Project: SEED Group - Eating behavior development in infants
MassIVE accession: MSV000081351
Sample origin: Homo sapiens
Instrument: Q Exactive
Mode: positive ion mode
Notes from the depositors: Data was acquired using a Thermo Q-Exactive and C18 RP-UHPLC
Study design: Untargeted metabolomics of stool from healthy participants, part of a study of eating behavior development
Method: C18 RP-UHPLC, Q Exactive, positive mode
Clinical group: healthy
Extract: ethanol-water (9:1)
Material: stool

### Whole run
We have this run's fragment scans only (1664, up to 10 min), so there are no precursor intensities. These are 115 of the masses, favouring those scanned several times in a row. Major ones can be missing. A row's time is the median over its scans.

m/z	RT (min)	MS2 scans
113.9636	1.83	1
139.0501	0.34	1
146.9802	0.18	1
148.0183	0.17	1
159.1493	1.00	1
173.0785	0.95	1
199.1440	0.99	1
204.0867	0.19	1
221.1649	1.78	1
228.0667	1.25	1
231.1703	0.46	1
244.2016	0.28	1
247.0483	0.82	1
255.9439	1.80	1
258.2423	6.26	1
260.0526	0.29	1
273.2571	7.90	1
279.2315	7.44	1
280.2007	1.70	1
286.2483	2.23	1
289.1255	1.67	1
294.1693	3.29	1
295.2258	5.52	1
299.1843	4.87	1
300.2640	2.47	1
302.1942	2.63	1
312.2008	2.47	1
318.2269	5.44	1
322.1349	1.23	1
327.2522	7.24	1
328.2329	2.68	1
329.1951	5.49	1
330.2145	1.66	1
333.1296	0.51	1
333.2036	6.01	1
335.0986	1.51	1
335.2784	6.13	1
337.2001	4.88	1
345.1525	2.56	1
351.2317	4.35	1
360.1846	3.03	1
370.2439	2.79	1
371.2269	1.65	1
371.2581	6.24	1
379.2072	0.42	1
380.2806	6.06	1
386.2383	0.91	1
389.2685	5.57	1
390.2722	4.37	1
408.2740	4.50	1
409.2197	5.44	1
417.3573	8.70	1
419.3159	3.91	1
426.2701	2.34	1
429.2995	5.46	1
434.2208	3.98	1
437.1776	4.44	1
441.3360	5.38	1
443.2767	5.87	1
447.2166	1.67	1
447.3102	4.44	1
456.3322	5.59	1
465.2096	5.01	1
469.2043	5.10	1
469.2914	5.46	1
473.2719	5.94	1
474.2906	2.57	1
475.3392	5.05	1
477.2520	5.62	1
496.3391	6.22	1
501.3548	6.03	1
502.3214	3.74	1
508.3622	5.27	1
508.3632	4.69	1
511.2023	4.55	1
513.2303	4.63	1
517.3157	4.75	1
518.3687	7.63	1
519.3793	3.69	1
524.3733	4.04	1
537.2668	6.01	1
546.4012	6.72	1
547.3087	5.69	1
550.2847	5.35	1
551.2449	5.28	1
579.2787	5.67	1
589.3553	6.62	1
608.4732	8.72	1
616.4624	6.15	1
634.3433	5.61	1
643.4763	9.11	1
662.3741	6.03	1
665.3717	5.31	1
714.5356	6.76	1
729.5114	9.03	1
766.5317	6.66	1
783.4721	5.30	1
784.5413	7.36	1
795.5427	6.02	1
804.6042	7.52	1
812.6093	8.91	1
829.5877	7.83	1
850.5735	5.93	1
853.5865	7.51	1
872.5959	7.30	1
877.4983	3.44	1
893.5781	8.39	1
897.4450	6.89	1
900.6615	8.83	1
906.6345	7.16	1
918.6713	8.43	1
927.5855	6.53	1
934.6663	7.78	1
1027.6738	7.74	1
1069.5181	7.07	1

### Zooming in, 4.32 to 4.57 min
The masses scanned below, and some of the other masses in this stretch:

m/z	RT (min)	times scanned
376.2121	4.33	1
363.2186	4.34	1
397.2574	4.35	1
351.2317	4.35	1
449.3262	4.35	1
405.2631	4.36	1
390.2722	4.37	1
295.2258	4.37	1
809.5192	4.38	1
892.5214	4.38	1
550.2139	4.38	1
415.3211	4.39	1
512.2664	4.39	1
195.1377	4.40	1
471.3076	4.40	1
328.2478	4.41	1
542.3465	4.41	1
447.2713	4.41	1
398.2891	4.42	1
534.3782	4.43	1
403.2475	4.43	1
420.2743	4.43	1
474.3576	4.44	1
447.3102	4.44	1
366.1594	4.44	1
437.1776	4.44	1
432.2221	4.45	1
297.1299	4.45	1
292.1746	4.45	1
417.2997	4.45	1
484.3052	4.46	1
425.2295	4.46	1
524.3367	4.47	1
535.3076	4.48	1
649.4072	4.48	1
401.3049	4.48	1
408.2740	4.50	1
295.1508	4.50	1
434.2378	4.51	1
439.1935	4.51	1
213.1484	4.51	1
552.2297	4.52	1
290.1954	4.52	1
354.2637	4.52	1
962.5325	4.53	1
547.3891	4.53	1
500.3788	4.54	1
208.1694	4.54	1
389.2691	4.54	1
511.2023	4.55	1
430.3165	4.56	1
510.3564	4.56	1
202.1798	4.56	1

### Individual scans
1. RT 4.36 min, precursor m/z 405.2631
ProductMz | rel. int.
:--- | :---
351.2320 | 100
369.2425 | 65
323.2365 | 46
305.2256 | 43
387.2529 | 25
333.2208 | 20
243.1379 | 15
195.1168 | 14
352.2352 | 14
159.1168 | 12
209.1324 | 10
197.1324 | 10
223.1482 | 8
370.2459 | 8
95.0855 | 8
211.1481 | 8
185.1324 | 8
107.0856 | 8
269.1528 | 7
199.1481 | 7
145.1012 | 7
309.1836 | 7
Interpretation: 3a-7,12-diketo-cholanic-acid, C24H36O5, [M+H]+, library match (level 2). SMILES CC(CCC(=O)O)C1CCC2C3C(=O)CC4CC(O)CCC4(C)C3CC(=O)C12C.
Assigned peaks:
- 95.0855 C7H11+
- 107.0856 C8H11+
- 145.1012 C11H13+
- 159.1168 C12H15+
- 185.1324 C14H17+
- 195.1168 C15H15+
- 197.1324 C15H17+
- 199.1481 C15H19+
- 209.1324 C16H17+
- 211.1481 C16H19+ (C8H18O5 lost)
- 243.1379 C16H19O2+ (C8H18O3 lost)
- 305.2256 C23H29+
- 309.1836 C21H25O2+
- 323.2365 C23H31O+
- 333.2208 C24H29O+
- 351.2320 C24H31O2+ (3 H2O lost)
- 369.2425 C24H33O3+ (2 H2O lost)
- 387.2529 C24H35O4+ (H2O lost)

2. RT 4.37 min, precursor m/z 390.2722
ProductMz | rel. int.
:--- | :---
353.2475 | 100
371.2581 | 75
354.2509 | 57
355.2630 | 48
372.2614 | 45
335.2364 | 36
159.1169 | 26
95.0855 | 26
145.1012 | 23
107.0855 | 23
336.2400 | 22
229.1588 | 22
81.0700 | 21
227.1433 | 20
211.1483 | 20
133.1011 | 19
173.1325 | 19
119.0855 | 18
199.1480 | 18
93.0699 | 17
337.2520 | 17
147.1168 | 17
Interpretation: The ion is C24H37O4+. What was isolated is the M+1 isotope of that ion. Estimated probability 0.96.

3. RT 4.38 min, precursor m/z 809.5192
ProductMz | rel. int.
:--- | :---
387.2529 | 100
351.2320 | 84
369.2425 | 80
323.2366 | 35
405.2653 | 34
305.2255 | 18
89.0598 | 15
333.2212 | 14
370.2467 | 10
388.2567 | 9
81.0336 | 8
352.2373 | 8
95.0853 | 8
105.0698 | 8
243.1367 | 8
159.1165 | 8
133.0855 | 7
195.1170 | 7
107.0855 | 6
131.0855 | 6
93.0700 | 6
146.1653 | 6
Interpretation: Appears at about the same time as scan 1, and together they fit one molecule, C24H36O5, as [M+H]+ there and [2M+H]+ here. That would make the ion C48H73O10+.
Assigned peaks:
- 81.0336 C5H5O+
- 93.0700 C7H9+
- 95.0853 C7H11+
- 105.0698 C8H9+
- 107.0855 C8H11+
- 131.0855 C10H11+
- 159.1165 C12H15+
- 195.1170 C15H15+
- 243.1367 C16H19O2+
- 305.2255 C23H29+
- 323.2366 C23H31O+
- 333.2212 C24H29O+
- 351.2320 C24H31O2+
- 369.2425 C24H33O3+
- 387.2529 C24H35O4+
- 405.2653 C24H37O5+

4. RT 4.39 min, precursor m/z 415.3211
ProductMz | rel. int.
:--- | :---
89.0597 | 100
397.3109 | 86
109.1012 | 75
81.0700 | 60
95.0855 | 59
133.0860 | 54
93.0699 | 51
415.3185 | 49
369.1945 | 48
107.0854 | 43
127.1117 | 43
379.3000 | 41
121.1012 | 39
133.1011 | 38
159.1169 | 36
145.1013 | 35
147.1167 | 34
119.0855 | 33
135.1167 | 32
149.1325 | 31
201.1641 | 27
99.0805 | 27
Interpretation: Level 3: related to the [M+H-H2O]+ ion of 24-oxocholesterol (LMST01010133), CC(C)C(=O)CCC(C)C1CCC2C3CC=C4CC(O)CCC4(C)C3CCC12C, with +O2 (+31.9898 Da). That gives C27H43O3+. The scaffold is a hypothesis.
Assigned peaks:
- 81.0700 C6H9+
- 93.0699 C7H9+
- 95.0855 C7H11+
- 107.0854 C8H11+
- 109.1012 C8H13+
- 119.0855 C9H11+
- 121.1012 C9H13+
- 127.1117 C8H15O+
- 135.1167 C10H15+
- 145.1013 C11H13+
- 147.1167 C11H15+
- 149.1325 C11H17+
- 159.1169 C12H15+
- 201.1641 C15H21+
- 397.3109 C27H41O2+ (H2O lost)
- 415.3185 C27H43O3+ (precursor)

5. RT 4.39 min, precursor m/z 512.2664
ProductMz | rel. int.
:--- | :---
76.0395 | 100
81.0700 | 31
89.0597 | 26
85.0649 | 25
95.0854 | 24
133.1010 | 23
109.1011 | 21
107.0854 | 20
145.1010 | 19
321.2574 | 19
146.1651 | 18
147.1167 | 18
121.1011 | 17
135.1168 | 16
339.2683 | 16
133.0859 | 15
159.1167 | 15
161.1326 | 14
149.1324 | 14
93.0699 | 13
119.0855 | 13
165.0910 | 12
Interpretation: Best ion formula, uncertain: C26H42NO7S+. This scan alone may not settle the call. Estimated probability 0.69.
Structure candidates, most likely first:
- CC(CCC(=O)NCC(=O)O)C1CCC2C3CC=C4CC(OS(=O)(=O)O)CCC4(C)C3CCC12C as [M+H]+, p=17%
- CC(CCC(=O)NCC(=O)O)C1CCC2C3C(O)CC4CC(OS(=O)(=O)O)CCC4(C)C3CCC12C as [M+H-H2O]+, p=3%
- none of these, p=80%
Assigned peaks:
- 76.0395 C2H6NO2+
- 81.0700 C6H9+
- 85.0649 C5H9O+
- 93.0699 C7H9+
- 95.0854 C7H11+
- 107.0854 C8H11+
- 109.1011 C8H13+
- 119.0855 C9H11+
- 121.1011 C9H13+
- 135.1168 C10H15+
- 145.1010 C11H13+
- 147.1167 C11H15+
- 149.1324 C11H17+
- 159.1167 C12H15+
- 161.1326 C12H17+
- 165.0910 C10H13O2+
- 321.2574 C24H33+
- 339.2683 C24H35O+ (C2H7NO6S lost)

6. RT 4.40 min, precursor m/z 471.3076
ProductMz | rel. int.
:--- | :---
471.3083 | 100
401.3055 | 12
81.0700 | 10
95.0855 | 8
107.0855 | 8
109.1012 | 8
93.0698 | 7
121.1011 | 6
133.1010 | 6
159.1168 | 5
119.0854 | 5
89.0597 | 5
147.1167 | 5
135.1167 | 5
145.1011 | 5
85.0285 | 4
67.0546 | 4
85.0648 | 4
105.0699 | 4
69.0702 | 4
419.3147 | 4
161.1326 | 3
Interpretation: The ion is C27H44NaO5+. Another ion of the same compound would help confirm this. Estimated probability 0.97.
Assigned peaks:
- 67.0546 C5H7+
- 69.0702 C5H9+
- 81.0700 C6H9+
- 85.0285 C4H5O2+
- 85.0648 C5H9O+
- 93.0698 C7H9+
- 95.0855 C7H11+
- 105.0699 C8H9+
- 107.0855 C8H11+
- 109.1012 C8H13+
- 119.0854 C9H11+
- 121.1011 C9H13+
- 135.1167 C10H15+
- 145.1011 C11H13+
- 147.1167 C11H15+
- 159.1168 C12H15+
- 161.1326 C12H17+
- 401.3055 C26H41O3+ (CH3NaO2 lost)
- 471.3083 C27H44NaO5+ (precursor)

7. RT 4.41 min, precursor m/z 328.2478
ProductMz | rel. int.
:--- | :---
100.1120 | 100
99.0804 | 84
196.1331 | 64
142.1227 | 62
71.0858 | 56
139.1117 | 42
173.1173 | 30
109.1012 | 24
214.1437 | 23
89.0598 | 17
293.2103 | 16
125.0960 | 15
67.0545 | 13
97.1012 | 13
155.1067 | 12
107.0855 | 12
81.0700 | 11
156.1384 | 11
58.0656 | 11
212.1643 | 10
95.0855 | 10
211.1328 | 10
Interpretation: The ion is C18H34NO4+. Estimated probability 0.99.
Assigned peaks:
- 58.0656 C3H8N+
- 67.0545 C5H7+
- 71.0858 C5H11+
- 81.0700 C6H9+
- 95.0855 C7H11+
- 97.1012 C7H13+
- 99.0804 C6H11O+
- 100.1120 C6H14N+
- 107.0855 C8H11+
- 109.1012 C8H13+
- 125.0960 C8H13O+
- 139.1117 C9H15O+ (C9H19NO3 lost)
- 142.1227 C8H16NO+ (C10H18O3 lost)
- 155.1067 C9H15O2+ (C9H19NO2 lost)
- 156.1384 C9H18NO+ (C9H16O3 lost)
- 173.1173 C9H17O3+ (C9H17NO lost)
- 196.1331 C11H18NO2+ (C7H16O2 lost)
- 211.1328 C12H19O3+ (C6H15NO lost)
- 212.1643 C12H22NO2+ (C6H12O2 lost)
- 214.1437 C11H20NO3+ (C7H14O lost)
- 293.2103 C18H29O3+ (H2O + NH3 lost)

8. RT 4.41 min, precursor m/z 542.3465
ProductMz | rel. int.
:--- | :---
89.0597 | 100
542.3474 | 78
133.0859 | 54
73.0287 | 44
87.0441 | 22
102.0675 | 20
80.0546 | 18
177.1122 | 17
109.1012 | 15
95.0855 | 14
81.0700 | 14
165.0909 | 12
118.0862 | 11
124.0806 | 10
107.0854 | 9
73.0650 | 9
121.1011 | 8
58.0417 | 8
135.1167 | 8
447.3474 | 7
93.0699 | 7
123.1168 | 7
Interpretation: Fragments with one fitting formula: 135.1167 C10H15+, 123.1168 C9H15+, 121.1011 C9H13+, 118.0862 C5H12NO2+, 109.1012 C8H13+, 107.0854 C8H11+, 95.0855 C7H11+, 93.0699 C7H9+, 89.0597 C4H9O2+, 87.0441 C4H7O2+, 81.0700 C6H9+, 73.0650 C4H9O+, 73.0287 C3H5O2+. Often a marker: 89.0597 (polyethylene glycol unit); isomers are possible.

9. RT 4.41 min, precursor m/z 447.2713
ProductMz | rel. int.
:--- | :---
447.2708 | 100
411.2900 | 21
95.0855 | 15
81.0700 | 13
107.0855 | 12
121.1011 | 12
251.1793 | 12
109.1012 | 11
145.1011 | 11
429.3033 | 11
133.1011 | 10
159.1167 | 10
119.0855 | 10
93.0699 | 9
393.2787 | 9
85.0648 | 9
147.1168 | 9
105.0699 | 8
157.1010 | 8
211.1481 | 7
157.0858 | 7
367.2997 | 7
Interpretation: C24H40NaO6+; most likely C24H40O6 as [M+Na]+. No structure assigned. Estimated probability 0.89.
Assigned peaks:
- 81.0700 C6H9+
- 85.0648 C5H9O+
- 93.0699 C7H9+
- 95.0855 C7H11+
- 105.0699 C8H9+
- 107.0855 C8H11+
- 109.1012 C8H13+
- 119.0855 C9H11+
- 121.1011 C9H13+
- 145.1011 C11H13+
- 147.1168 C11H15+
- 157.0858 C8H13O3+
- 157.1010 C12H13+
- 159.1167 C12H15+
- 211.1481 C16H19+
- 447.2708 C24H40NaO6+ (precursor)

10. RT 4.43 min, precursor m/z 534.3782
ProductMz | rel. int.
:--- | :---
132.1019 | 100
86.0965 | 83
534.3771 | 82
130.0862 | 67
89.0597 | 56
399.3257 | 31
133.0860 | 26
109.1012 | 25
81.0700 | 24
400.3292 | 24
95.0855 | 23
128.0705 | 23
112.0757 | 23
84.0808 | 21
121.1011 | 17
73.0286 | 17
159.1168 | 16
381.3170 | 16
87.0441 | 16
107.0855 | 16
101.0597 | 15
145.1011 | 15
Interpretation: Best ion formula, uncertain: C31H52NO6+. Estimated probability 0.79.
Assigned peaks:
- 73.0286 C3H5O2+
- 81.0700 C6H9+
- 84.0808 C5H10N+
- 86.0965 C5H12N+
- 87.0441 C4H7O2+
- 95.0855 C7H11+
- 101.0597 C5H9O2+
- 107.0855 C8H11+
- 109.1012 C8H13+
- 112.0757 C6H10NO+
- 121.1011 C9H13+
- 128.0705 C6H10NO2+
- 130.0862 C6H12NO2+
- 132.1019 C6H14NO2+
- 145.1011 C11H13+
- 159.1168 C12H15+
- 381.3170 C27H41O+ (C4H11NO5 lost)
- 399.3257 C27H43O2+ (C4H9NO4 lost)
- 534.3771 C31H52NO6+ (precursor)

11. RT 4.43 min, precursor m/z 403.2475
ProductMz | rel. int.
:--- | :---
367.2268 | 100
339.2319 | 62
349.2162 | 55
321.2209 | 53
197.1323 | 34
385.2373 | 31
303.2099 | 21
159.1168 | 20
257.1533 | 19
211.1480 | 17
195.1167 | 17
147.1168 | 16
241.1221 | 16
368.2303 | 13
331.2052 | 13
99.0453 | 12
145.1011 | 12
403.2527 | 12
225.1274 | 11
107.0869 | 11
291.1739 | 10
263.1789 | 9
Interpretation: Putatively Dehydrocholic acid (C24H34O5, [M+H]+): CC(CCC(=O)O)C1CCC2C3C(=O)CC4CC(=O)CCC4(C)C3CC(=O)C12C.
Assigned peaks:
- 145.1011 C11H13+
- 147.1168 C11H15+
- 159.1168 C12H15+
- 195.1167 C15H15+
- 197.1323 C15H17+
- 211.1480 C16H19+ (C8H16O5 lost)
- 225.1274 C16H17O+ (C8H18O4 lost)
- 241.1221 C16H17O2+ (C8H18O3 lost)
- 257.1533 C17H21O2+ (C7H14O3 lost)
- 291.1739 C21H23O+
- 303.2099 C23H27+
- 321.2209 C23H29O+
- 331.2052 C24H27O+
- 339.2319 C23H31O2+ (CH2O2 + H2O lost)
- 349.2162 C24H29O2+ (3 H2O lost)
- 367.2268 C24H31O3+ (2 H2O lost)
- 385.2373 C24H33O4+ (H2O lost)

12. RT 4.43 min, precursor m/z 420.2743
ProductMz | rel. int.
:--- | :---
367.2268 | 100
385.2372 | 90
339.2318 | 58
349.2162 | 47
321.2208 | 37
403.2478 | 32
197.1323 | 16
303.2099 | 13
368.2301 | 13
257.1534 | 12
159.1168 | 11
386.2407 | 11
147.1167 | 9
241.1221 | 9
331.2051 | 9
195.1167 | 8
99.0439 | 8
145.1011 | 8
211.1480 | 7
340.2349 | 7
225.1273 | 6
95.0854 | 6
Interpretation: Elutes with scan 11, and the two masses fit one molecule, C24H34O5, as [M+H]+ there and [M+NH4]+ here. C24H34O5, [M+NH4]+: Dehydrocholic acid or an isomer (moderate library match). CC(CCC(=O)O)C1CCC2C3C(=O)CC4CC(=O)CCC4(C)C3CC(=O)C12C.
Assigned peaks:
- 95.0854 C7H11+
- 145.1011 C11H13+
- 147.1167 C11H15+
- 159.1168 C12H15+
- 195.1167 C15H15+
- 197.1323 C15H17+
- 211.1480 C16H19+
- 321.2208 C23H29O+
- 339.2318 C23H31O2+
- 349.2162 C24H29O2+
- 367.2268 C24H31O3+ (2 H2O + NH3 lost)
- 385.2372 C24H33O4+ (H2O + NH3 lost)
- 403.2478 C24H35O5+ (NH3 lost)

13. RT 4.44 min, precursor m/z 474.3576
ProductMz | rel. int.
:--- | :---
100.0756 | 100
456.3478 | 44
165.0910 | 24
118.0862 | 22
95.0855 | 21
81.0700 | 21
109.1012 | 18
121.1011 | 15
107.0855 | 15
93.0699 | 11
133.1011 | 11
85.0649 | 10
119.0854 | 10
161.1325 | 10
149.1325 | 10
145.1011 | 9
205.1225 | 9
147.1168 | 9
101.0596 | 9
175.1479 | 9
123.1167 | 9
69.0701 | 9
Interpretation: The ion is C29H48NO4+. Estimated probability 1.00. Likely class: Steroids and steroid derivatives.
Assigned peaks:
- 69.0701 C5H9+
- 81.0700 C6H9+
- 85.0649 C5H9O+
- 93.0699 C7H9+
- 95.0855 C7H11+
- 100.0756 C5H10NO+
- 101.0596 C5H9O2+
- 107.0855 C8H11+
- 109.1012 C8H13+
- 118.0862 C5H12NO2+
- 119.0854 C9H11+
- 121.1011 C9H13+
- 123.1167 C9H15+
- 145.1011 C11H13+
- 147.1168 C11H15+
- 149.1325 C11H17+
- 161.1325 C12H17+
- 165.0910 C10H13O2+
- 175.1479 C13H19+
- 205.1225 C13H17O2+
- 456.3478 C29H46NO3+ (H2O lost)

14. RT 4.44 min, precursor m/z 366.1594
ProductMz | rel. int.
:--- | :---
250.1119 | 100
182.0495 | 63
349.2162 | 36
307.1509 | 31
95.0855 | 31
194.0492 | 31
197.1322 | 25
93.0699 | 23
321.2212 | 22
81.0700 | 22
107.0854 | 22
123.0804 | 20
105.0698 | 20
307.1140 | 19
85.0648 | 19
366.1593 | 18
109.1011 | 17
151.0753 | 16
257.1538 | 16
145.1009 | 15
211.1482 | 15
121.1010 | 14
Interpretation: C16H24N5O3S+; most likely C16H23N5O3S as [M+H]+. No structure assigned. This scan alone may not settle the call. Estimated probability 0.88.
Structure candidates for C16H23N5O3S [M+H]+, most likely first:
- CSc1nc(NCC=C(C)C)c2ncn(C3CC(O)C(CO)O3)c2n1 (in silico), p=15%
- none of these, p=85%
Assigned peaks:
- 81.0700 C6H9+
- 85.0648 C5H9O+
- 93.0699 C7H9+
- 95.0855 C7H11+
- 105.0698 C8H9+
- 107.0854 C8H11+
- 109.1011 C8H13+
- 121.1010 C9H13+
- 123.0804 C8H11O+
- 145.1009 C11H13+
- 151.0753 C9H11O2+
- 182.0495 C6H8N5S+ (C10H16O3 lost)
- 194.0492 C7H8N5S+ (C9H16O3 lost)
- 250.1119 C11H16N5S+ (C5H8O3 lost)
- 366.1593 C16H24N5O3S+ (precursor)

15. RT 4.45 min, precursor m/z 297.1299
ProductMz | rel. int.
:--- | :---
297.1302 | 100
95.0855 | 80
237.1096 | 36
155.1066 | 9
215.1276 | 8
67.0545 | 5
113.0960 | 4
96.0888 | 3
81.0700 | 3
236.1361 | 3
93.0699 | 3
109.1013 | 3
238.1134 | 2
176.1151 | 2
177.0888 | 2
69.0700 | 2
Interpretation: C13H22NaO6+; most likely C13H22O6 as [M+Na]+. No structure assigned. Estimated probability 0.87.
Structure candidates for C13H22O6 [M+Na]+, most likely first:
- (3,5-diacetyloxy-2,4-dimethylpentyl) acetate, CC(=O)OCC(C)C(OC(C)=O)C(C)COC(C)=O, p=5%
- 2,2-bis(acetyloxymethyl)pentyl acetate, CCCC(COC(C)=O)(COC(C)=O)COC(C)=O, p=5%
- 4,7-diacetyloxyheptyl acetate, CC(=O)OCCCC(CCCOC(C)=O)OC(C)=O, p=4%
- none of these, p=86%
Assigned peaks:
- 67.0545 C5H7+
- 95.0855 C7H11+
- 113.0960 C7H13O+ (C6H9NaO5 lost)
- 155.1066 C9H15O2+ (C4H7NaO4 lost)
- 215.1276 C11H19O4+ (C2H3NaO2 lost)
- 237.1096 C11H18NaO4+ (C2H4O2 lost)
- 297.1302 C13H22NaO6+ (precursor)

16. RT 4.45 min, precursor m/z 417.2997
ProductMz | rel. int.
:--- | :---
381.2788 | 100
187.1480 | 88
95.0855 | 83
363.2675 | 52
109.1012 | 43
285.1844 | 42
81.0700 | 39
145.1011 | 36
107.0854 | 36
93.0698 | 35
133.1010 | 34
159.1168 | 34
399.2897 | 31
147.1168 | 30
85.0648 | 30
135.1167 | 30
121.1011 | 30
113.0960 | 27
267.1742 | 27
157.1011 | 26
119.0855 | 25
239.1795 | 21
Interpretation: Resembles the [M+H-H2O]+ spectrum of cholic acid (CC(CCC(=O)O)C1CCC2C3C(O)CC4CC(O)CCC4(C)C3CC(O)C12C, m/z 391.2843); the precursor differs by +C2H2. Ion formula C26H41O4+. The scaffold is a hypothesis.
Assigned peaks:
- 81.0700 C6H9+
- 93.0698 C7H9+
- 95.0855 C7H11+
- 107.0854 C8H11+
- 109.1012 C8H13+
- 119.0855 C9H11+
- 121.1011 C9H13+
- 135.1167 C10H15+
- 145.1011 C11H13+
- 147.1168 C11H15+
- 157.1011 C12H13+
- 159.1168 C12H15+
- 187.1480 C14H19+
- 239.1795 C18H23+ (C8H18O4 lost)
- 285.1844 C19H25O2+ (C7H16O2 lost)
- 363.2675 C26H35O+ (3 H2O lost)
- 381.2788 C26H37O2+ (2 H2O lost)
- 399.2897 C26H39O3+ (H2O lost)

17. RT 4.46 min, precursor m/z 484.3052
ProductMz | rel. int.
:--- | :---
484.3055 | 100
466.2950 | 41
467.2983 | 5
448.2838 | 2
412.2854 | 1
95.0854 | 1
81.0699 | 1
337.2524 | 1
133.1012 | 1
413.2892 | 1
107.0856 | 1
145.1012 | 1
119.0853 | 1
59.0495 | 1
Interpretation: C29H42NO5+; most likely C29H41NO5 as [M+H]+. No structure assigned. Estimated probability 0.85.
Structure candidates for C29H41NO5 [M+H]+, most likely first:
- CC1CC(=O)C2CC(=O)C3C(C)(CC45OC(=O)CC3(C)C4(C)CCC34CC(C)CC(CN35)O4)C2C1 (in silico), p=13%
- C=C1CC2C(CC(=O)C3C2(C)CC24OC(=O)CC3(C)C2(C)CCC23CC(C)CC(CN24)O3)CC1O, p=6%
- none of these, p=81%
Assigned peaks:
- 466.2950 C29H40NO4+ (H2O lost)
- 484.3055 C29H42NO5+ (precursor)

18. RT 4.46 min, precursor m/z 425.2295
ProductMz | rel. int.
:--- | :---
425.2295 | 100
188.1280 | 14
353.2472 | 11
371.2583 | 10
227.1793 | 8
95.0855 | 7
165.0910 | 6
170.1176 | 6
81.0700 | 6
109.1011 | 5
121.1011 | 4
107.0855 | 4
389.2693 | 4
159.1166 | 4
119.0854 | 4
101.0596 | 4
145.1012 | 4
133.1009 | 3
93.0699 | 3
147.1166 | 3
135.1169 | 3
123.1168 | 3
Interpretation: Elutes with scan 11, and the two masses fit one molecule, C24H34O5, as [M+H]+ there and [M+Na]+ here. So this ion is probably C24H34NaO5+.
Assigned peaks:
- 81.0700 C6H9+
- 93.0699 C7H9+
- 95.0855 C7H11+
- 101.0596 C5H9O2+
- 107.0855 C8H11+
- 109.1011 C8H13+
- 119.0854 C9H11+
- 121.1011 C9H13+
- 123.1168 C9H15+
- 135.1169 C10H15+
- 145.1012 C11H13+
- 147.1166 C11H15+
- 159.1166 C12H15+
- 165.0910 C10H13O2+
- 227.1793 C17H23+ (C7H11NaO5 lost)
- 425.2295 C24H34NaO5+ (precursor)

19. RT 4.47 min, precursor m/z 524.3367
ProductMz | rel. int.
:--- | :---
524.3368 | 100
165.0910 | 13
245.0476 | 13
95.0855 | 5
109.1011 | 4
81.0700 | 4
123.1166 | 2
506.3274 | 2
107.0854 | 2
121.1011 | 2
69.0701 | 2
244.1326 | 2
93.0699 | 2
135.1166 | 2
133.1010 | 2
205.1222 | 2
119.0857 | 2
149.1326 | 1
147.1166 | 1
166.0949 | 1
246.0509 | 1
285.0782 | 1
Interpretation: Formula only (level 4): ion C32H46NO5+; adduct uncertain.
Assigned peaks:
- 69.0701 C5H9+
- 81.0700 C6H9+
- 93.0699 C7H9+
- 95.0855 C7H11+
- 107.0854 C8H11+
- 109.1011 C8H13+
- 119.0857 C9H11+
- 121.1011 C9H13+
- 123.1166 C9H15+
- 135.1166 C10H15+
- 147.1166 C11H15+
- 149.1326 C11H17+
- 165.0910 C10H13O2+
- 205.1222 C13H17O2+
- 244.1326 C15H18NO2+
- 506.3274 C32H44NO4+ (H2O lost)
- 524.3368 C32H46NO5+ (precursor)

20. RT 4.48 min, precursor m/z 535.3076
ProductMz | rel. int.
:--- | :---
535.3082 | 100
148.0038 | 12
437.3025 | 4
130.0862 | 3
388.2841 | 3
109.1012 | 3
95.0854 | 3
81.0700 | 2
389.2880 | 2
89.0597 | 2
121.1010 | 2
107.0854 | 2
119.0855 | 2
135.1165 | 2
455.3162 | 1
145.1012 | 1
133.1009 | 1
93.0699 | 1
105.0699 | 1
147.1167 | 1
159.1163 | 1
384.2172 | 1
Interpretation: C24H48NaO11+; most likely C24H48O11 as [M+Na]+. No structure assigned. Another ion of the same compound would help confirm this. Estimated probability 0.74.
Assigned peaks:
- 81.0700 C6H9+
- 89.0597 C4H9O2+
- 93.0699 C7H9+
- 95.0854 C7H11+
- 105.0699 C8H9+
- 107.0854 C8H11+
- 109.1012 C8H13+
- 119.0855 C9H11+
- 121.1010 C9H13+
- 135.1165 C10H15+
- 145.1012 C11H13+
- 147.1167 C11H15+
- 159.1163 C12H15+
- 389.2880 C21H41O6+ (C3H7NaO5 lost)
- 535.3082 C24H48NaO11+ (precursor)

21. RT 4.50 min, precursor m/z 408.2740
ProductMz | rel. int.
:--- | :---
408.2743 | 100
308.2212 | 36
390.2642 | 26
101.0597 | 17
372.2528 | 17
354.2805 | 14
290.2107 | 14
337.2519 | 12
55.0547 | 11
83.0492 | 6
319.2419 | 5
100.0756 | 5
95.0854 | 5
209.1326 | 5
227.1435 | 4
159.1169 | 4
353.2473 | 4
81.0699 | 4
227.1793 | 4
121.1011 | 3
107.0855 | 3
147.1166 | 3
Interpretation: The ion is C23H38NO5+. Estimated probability 0.90.
Assigned peaks:
- 55.0547 C4H7+
- 81.0699 C6H9+
- 83.0492 C5H7O+
- 95.0854 C7H11+
- 100.0756 C5H10NO+
- 101.0597 C5H9O2+
- 107.0855 C8H11+
- 121.1011 C9H13+
- 147.1166 C11H15+
- 159.1169 C12H15+
- 209.1326 C16H17+
- 227.1793 C17H23+ (C6H15NO5 lost)
- 290.2107 C18H28NO2+ (C5H10O3 lost)
- 308.2212 C18H30NO3+ (C5H8O2 lost)
- 372.2528 C23H34NO3+ (2 H2O lost)
- 390.2642 C23H36NO4+ (H2O lost)
- 408.2743 C23H38NO5+ (precursor)

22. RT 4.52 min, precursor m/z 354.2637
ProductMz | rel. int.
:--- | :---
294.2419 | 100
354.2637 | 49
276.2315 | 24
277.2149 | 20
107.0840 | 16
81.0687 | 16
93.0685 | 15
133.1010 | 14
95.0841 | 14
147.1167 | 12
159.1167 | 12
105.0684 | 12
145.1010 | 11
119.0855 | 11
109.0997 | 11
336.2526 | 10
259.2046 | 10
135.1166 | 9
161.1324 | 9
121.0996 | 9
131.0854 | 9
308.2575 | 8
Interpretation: The ion is C20H36NO4+. Estimated probability 1.00.
Assigned peaks:
- 119.0855 C9H11+
- 131.0854 C10H11+
- 135.1166 C10H15+
- 145.1010 C11H13+
- 147.1167 C11H15+
- 159.1167 C12H15+
- 161.1324 C12H17+ (C8H19NO4 lost)
- 259.2046 C18H27O+
- 276.2315 C18H30NO+ (C2H6O3 lost)
- 277.2149 C18H29O2+ (C2H7NO2 lost)
- 294.2419 C18H32NO2+ (C2H4O2 lost)
- 308.2575 C19H34NO2+ (CH2O2 lost)
- 336.2526 C20H34NO3+ (H2O lost)
- 354.2637 C20H36NO4+ (precursor)

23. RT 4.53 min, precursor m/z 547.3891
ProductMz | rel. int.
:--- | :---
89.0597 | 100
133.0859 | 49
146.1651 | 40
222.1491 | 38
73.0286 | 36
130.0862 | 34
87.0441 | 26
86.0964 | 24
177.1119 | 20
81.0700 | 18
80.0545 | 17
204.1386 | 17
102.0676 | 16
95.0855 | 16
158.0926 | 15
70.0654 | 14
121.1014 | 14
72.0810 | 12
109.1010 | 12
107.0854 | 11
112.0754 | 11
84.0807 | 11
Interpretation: Fragments with one fitting formula: 146.1651 C7H20N3+, 130.0862 C6H12NO2+, 121.1014 C9H13+, 109.1010 C8H13+, 107.0854 C8H11+, 95.0855 C7H11+, 89.0597 C4H9O2+, 87.0441 C4H7O2+, 86.0964 C5H12N+, 84.0807 C5H10N+, 81.0700 C6H9+, 73.0286 C3H5O2+, 72.0810 C4H10N+, 70.0654 C4H8N+. Often a marker: 89.0597 (polyethylene glycol unit), 86.0964 (leucine or isoleucine immonium); isomers are possible.

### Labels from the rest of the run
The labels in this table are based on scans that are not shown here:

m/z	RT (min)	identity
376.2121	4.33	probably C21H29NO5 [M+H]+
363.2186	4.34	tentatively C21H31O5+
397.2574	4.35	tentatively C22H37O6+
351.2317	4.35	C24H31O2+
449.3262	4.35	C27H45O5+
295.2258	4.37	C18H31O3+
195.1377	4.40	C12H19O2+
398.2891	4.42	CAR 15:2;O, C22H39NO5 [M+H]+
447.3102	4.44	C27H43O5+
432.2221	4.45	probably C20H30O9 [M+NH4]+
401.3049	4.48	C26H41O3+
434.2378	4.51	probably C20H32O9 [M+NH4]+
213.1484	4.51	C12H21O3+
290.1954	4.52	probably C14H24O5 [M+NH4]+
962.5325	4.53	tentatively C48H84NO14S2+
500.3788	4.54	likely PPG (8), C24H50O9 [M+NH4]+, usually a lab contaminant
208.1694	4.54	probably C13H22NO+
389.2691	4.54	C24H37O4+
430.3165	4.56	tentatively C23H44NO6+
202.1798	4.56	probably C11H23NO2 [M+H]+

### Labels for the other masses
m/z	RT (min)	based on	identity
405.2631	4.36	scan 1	putatively 3a-7,12-diketo-cholanic-acid, C24H36O5 [M+H]+
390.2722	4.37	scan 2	perhaps an isotope peak of C24H37O4+
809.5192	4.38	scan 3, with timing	probably [2M+H]+ of the molecule that gives 405.2631 (putatively 3a-7,12-diketo-cholanic-acid)
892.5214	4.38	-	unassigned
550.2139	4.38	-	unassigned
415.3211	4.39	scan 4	C27H43O3+
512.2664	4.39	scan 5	tentatively C26H42NO7S+
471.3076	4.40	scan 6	probably C27H44NaO5+
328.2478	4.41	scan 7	C18H34NO4+
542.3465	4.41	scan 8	unassigned
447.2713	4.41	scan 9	probably C24H40O6 [M+Na]+
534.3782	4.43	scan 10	tentatively C31H52NO6+
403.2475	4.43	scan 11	putatively Dehydrocholic acid, C24H34O5 [M+H]+
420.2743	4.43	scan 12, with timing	probably [M+NH4]+ of the molecule that gives 403.2475 (putatively Dehydrocholic acid)
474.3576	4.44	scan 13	C29H48NO4+
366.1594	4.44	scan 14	probably C16H23N5O3S [M+H]+
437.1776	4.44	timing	probably [M+Na]+ of the molecule that gives 432.2221 (C20H30O9)
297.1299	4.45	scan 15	probably C13H22O6 [M+Na]+
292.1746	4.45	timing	probably [M+NH4]+ of the molecule that gives 297.1299 (C13H22O6)
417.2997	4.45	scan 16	C26H41O4+
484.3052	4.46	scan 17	probably C29H41NO5 [M+H]+
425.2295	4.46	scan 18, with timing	probably [M+Na]+ of the molecule that gives 403.2475 (putatively Dehydrocholic acid)
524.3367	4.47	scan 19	C32H46NO5+
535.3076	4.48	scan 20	probably C24H48O11 [M+Na]+
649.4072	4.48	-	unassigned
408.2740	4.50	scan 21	C23H38NO5+
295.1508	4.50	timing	probably [M+Na]+ of the molecule that gives 290.1954 (C14H24O5)
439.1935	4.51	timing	probably [M+Na]+ of the molecule that gives 434.2378 (C20H32O9)
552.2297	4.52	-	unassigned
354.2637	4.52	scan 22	C20H36NO4+
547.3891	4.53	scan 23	unassigned
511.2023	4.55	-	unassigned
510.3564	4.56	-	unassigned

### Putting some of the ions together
- At 4.36 min, 2 masses probably come from one molecule, putatively 3a-7,12-diketo-cholanic-acid (C24H36O5): 405.2631 [M+H]+ and 809.5192 [2M+H]+.
- At 4.43 min, 3 masses probably come from one molecule, putatively Dehydrocholic acid (C24H34O5): 403.2475 [M+H]+, 425.2295 [M+Na]+ and 420.2743 [M+NH4]+.
- At 4.45 min, 2 masses probably come from one molecule, C20H30O9: 432.2221 [M+NH4]+ and 437.1776 [M+Na]+.
- At 4.45 min, 2 masses probably come from one molecule, C13H22O6: 297.1299 [M+Na]+ and 292.1746 [M+NH4]+.
- At 4.51 min, 2 masses probably come from one molecule, C20H32O9: 434.2378 [M+NH4]+ and 439.1935 [M+Na]+.
- At 4.52 min, 2 masses probably come from one molecule, C14H24O5: 290.1954 [M+NH4]+ and 295.1508 [M+Na]+.